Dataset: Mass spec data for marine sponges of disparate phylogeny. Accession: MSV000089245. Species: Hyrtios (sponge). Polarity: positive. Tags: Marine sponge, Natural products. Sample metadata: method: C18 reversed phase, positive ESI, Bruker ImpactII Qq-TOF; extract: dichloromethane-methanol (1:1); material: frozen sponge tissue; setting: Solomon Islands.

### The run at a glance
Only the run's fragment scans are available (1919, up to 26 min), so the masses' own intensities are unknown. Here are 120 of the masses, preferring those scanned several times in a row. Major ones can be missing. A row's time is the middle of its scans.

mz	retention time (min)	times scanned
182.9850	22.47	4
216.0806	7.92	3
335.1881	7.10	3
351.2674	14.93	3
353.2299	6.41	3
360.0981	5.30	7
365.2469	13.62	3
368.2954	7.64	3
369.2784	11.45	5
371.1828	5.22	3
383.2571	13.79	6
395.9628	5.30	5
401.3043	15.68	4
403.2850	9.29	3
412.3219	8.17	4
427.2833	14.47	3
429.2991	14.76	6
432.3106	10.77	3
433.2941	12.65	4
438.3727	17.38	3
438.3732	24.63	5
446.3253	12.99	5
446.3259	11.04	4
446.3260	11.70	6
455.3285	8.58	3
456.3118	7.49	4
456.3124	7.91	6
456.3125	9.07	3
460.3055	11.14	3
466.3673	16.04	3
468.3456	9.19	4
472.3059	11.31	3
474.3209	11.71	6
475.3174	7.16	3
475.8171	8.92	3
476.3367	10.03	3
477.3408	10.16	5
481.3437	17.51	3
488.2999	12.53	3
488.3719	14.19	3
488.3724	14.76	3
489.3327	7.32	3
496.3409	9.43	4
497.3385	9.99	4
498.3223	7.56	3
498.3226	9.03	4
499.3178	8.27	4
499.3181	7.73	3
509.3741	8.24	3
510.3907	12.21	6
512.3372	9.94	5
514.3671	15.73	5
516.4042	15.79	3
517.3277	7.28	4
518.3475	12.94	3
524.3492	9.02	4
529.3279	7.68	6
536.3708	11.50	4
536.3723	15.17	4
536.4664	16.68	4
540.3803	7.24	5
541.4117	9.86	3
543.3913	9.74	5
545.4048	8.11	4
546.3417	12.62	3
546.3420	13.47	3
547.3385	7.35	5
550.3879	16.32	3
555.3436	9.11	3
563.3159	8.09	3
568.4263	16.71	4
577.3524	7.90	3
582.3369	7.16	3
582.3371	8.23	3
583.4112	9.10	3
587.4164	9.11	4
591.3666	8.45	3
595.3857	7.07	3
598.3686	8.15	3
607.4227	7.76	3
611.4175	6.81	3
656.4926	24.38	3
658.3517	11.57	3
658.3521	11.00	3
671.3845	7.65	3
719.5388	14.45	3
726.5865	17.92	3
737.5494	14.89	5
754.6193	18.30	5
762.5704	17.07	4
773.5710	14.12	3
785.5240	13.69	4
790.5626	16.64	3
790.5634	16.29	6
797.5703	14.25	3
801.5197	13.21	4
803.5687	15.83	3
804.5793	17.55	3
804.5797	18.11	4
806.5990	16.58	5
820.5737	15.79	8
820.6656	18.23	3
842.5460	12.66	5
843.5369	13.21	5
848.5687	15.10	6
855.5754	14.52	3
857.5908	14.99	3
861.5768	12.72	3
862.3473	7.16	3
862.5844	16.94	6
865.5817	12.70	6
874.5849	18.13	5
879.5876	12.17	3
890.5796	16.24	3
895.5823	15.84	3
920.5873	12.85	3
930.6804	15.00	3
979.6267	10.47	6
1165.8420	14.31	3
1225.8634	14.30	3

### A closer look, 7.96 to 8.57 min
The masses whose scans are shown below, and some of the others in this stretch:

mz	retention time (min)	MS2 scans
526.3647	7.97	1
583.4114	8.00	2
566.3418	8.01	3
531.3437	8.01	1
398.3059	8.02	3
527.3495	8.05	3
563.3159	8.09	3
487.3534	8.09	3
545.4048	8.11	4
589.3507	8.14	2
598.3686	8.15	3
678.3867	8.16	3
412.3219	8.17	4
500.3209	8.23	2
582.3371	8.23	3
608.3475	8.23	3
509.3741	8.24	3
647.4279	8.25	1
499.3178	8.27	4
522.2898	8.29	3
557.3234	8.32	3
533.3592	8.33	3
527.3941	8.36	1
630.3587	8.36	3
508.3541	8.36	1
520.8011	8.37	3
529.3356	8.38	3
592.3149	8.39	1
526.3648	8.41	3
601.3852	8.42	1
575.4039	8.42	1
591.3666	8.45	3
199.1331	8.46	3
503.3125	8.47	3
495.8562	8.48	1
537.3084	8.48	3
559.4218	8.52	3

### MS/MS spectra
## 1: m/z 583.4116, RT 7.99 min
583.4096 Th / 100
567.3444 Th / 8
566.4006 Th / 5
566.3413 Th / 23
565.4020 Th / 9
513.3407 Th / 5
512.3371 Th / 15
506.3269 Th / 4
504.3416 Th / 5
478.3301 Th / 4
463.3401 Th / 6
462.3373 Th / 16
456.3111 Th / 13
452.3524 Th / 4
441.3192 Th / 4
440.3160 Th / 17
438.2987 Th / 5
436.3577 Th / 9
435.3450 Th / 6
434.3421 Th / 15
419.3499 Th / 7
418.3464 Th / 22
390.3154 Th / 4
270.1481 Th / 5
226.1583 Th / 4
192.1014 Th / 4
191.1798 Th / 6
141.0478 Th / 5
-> Mass differences fit H2O to 565.4020.

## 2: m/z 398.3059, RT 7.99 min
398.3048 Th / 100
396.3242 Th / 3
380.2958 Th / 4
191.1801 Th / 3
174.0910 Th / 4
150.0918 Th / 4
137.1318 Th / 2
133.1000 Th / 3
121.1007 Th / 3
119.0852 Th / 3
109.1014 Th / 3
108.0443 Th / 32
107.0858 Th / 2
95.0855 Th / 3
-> Fragments: 174.0910 C11H12NO+, 108.0443 C6H6NO+. The ion is C26H40NO2+.

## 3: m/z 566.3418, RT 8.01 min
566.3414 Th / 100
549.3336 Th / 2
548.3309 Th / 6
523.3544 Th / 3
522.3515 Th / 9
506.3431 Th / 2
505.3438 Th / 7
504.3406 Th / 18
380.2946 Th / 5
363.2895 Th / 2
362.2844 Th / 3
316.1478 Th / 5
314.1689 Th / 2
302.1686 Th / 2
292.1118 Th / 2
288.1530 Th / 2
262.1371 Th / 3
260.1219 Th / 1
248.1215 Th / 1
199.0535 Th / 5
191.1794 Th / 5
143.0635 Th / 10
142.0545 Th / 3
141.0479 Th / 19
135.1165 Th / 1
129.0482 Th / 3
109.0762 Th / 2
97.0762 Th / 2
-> Mass differences fit H2O to 548.3309, CO2 to 522.3515. Small ions: 135.1165 C10H15+, 109.0762 C6H9N2+, 97.0762 C5H9N2+.

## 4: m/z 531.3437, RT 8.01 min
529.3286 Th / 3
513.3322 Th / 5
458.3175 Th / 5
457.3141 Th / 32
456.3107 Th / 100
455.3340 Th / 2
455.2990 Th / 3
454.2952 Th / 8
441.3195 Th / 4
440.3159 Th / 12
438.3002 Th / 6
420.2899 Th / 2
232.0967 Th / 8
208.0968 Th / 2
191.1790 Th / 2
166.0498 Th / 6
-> Assigned product ions: 456.3107 C28H42NO4+, 440.3159 C28H42NO3+. Tentative composition C30H47N2O6+.

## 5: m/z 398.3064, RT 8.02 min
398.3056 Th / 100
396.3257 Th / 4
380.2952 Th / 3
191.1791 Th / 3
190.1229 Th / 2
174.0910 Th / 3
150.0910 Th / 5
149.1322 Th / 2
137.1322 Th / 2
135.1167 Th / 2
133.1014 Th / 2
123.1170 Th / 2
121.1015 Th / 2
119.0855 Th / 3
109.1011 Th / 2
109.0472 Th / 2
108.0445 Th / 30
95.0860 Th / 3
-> Peaks explained: 150.0910 C9H12NO+, 108.0445 C6H6NO+, 95.0860 C7H11+. Ion C26H40NO2+, likely [M+H]+ of C26H39NO2; structure open.

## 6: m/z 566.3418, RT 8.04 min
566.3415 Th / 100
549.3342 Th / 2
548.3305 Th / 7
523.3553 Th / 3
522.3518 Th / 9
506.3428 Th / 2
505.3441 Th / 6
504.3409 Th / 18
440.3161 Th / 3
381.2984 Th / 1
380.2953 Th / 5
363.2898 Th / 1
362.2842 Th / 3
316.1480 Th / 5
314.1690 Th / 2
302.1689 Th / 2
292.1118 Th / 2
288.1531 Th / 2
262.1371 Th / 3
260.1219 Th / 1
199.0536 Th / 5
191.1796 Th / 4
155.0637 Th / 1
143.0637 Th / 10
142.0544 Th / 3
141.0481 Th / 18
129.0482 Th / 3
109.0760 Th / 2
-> Mass differences fit H2O to 548.3305, CO2 to 522.3518. Small ions: 109.0760 C6H9N2+.

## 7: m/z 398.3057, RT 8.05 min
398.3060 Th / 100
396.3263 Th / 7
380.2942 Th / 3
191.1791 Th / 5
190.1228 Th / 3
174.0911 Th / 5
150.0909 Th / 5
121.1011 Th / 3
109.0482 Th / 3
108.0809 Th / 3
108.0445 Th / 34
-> Assigned ions: 190.1228 C12H16NO+, 174.0911 C11H12NO+, 150.0909 C9H12NO+, 121.1011 C9H13+, 108.0809 C7H10N+, 108.0445 C6H6NO+. The ion is C26H40NO2+.

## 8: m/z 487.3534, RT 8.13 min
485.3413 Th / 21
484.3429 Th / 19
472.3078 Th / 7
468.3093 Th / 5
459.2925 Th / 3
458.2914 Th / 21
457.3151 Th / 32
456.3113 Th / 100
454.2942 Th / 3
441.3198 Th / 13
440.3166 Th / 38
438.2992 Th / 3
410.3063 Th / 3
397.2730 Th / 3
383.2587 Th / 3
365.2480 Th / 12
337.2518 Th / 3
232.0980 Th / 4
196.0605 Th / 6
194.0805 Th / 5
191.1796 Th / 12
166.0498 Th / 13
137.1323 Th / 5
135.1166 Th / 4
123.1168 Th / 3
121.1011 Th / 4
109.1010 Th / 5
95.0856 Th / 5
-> Assigned ions: 456.3113 C28H42NO4+, 440.3166 C28H42NO3+, 166.0498 C8H8NO3+. Tentative composition C29H47N2O4+.

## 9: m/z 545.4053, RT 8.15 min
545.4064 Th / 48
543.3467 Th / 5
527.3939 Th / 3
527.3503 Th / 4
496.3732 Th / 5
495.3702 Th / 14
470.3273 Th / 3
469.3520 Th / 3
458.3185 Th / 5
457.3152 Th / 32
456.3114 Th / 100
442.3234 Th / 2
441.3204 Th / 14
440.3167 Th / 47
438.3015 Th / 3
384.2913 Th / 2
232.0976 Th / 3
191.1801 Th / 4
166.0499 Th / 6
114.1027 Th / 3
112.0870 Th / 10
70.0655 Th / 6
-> Tentative formulas, best first: C31H53N4O4+, score 0.40. Small ions: 70.0655 C4H8N+.

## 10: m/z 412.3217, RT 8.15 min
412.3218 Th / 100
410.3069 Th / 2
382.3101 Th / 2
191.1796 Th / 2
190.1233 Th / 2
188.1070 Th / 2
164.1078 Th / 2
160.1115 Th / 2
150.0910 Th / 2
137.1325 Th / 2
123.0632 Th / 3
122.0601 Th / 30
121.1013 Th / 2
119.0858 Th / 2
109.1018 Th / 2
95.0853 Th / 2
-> Assigned product ions: 188.1070 C12H14NO+, 122.0601 C7H8NO+, 95.0853 C7H11+. The ion is C27H42NO2+.

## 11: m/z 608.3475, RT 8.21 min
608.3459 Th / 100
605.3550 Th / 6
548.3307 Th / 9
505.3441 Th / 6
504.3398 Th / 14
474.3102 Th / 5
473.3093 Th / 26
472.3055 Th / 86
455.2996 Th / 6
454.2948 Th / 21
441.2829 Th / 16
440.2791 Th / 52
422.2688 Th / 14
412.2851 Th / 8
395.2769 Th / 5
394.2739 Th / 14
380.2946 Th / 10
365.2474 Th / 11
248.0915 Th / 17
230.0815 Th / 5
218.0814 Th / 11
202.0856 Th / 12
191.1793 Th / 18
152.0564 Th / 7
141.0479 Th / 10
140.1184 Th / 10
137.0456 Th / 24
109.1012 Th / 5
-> Small ions: 109.1012 C8H13+.

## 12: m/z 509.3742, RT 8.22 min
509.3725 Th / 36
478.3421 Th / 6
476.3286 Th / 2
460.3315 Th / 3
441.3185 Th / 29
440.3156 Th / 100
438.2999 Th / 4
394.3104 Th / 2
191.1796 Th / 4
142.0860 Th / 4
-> Tentative formulas, best first: C32H49N2O3+, score 0.59. Top candidate: [M+H]+ of C32H48N2O3. If C32H49N2O3+: fragments: 440.3156 C28H42NO3+, 438.2999 C28H40NO3+.

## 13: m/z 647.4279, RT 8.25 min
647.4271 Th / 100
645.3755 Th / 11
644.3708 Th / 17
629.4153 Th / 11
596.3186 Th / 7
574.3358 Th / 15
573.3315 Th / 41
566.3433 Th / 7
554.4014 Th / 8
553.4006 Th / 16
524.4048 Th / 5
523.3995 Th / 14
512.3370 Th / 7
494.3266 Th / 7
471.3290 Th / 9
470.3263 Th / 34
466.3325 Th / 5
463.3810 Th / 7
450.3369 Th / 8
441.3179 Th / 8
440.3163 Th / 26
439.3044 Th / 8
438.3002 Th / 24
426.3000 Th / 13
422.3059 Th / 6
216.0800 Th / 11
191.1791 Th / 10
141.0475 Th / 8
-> Tentative formulas, best first: C36H59N2O8+, score 0.21. Mass differences fit H2O to 629.4153.

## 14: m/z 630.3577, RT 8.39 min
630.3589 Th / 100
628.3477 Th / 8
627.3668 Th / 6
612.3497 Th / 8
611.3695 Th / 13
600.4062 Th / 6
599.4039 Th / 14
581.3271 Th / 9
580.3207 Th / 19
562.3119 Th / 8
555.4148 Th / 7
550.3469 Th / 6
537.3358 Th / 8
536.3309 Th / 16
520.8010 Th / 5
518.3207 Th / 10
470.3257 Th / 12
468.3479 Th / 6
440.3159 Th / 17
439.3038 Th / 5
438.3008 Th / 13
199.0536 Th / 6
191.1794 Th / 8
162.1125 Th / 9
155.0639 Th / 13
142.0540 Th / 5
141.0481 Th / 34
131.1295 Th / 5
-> Small ions: 162.1125 C7H16NO3+, 131.1295 C5H15N4+.

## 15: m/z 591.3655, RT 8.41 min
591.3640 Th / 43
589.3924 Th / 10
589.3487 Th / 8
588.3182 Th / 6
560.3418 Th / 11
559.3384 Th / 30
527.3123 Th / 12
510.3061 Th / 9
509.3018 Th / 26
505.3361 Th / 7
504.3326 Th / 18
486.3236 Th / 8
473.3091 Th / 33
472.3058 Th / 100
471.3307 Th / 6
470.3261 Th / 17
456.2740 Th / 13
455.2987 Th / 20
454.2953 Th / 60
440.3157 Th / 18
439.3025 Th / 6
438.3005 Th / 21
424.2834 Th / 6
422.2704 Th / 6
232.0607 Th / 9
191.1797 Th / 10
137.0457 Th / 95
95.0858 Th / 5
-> Mass differences fit CH4O to 559.3384. Small ions: 95.0858 C7H11+.

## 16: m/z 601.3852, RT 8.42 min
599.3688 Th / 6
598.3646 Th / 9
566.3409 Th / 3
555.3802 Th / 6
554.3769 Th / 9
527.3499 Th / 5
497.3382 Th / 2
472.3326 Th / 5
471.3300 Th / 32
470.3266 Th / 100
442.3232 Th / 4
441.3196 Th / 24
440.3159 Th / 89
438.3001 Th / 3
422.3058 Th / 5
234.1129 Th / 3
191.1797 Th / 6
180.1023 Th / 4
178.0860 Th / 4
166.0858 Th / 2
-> No annotation.

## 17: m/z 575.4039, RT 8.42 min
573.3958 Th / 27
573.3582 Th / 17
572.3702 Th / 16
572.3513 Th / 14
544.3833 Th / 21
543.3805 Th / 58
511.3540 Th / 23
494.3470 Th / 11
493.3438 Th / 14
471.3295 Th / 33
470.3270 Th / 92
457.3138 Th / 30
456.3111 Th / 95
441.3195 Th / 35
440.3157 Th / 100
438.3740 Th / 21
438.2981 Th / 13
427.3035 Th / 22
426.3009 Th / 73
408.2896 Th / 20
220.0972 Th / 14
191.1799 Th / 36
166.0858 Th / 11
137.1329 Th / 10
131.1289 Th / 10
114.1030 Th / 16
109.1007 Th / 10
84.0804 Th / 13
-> Tentative formulas, best first: C33H55N2O6+, score 0.29. Small ions: 137.1329 C10H17+, 131.1289 C5H15N4+, 109.1007 C8H13+, 84.0804 C5H10N+.

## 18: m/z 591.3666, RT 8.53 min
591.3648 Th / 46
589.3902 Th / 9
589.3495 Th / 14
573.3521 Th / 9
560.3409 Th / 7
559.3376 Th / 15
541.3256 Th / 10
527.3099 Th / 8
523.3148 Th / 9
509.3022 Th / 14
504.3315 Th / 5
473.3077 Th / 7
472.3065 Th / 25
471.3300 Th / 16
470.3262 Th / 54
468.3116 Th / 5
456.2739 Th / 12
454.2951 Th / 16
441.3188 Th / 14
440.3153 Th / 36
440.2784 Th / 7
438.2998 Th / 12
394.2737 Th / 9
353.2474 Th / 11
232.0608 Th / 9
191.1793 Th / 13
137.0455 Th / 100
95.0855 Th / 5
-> Mass differences fit CH4O to 559.3376. Small ions: 95.0855 C7H11+.

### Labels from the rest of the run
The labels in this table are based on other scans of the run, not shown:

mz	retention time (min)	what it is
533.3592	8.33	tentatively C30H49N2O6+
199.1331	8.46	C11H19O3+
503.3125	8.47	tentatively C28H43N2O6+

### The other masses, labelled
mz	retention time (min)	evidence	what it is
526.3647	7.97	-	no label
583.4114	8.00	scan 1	no label
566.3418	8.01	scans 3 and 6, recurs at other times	no label (perhaps background, or a peak's tail)
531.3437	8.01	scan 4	tentatively C30H47N2O6+
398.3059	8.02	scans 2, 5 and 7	probably C26H39NO2 [M+H]+
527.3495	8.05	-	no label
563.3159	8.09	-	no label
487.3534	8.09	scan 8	tentatively C29H47N2O4+
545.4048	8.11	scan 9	no label
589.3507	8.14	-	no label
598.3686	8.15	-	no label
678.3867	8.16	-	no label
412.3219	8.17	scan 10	C27H42NO2+
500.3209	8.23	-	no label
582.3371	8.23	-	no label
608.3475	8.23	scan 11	no label
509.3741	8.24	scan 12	no label
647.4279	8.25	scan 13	no label
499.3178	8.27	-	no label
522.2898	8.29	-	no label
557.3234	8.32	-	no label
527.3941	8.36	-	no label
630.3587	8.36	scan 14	no label
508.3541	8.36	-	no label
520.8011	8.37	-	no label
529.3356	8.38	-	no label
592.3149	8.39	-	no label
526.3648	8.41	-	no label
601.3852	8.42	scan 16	no label
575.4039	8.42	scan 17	no label
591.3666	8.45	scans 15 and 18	no label
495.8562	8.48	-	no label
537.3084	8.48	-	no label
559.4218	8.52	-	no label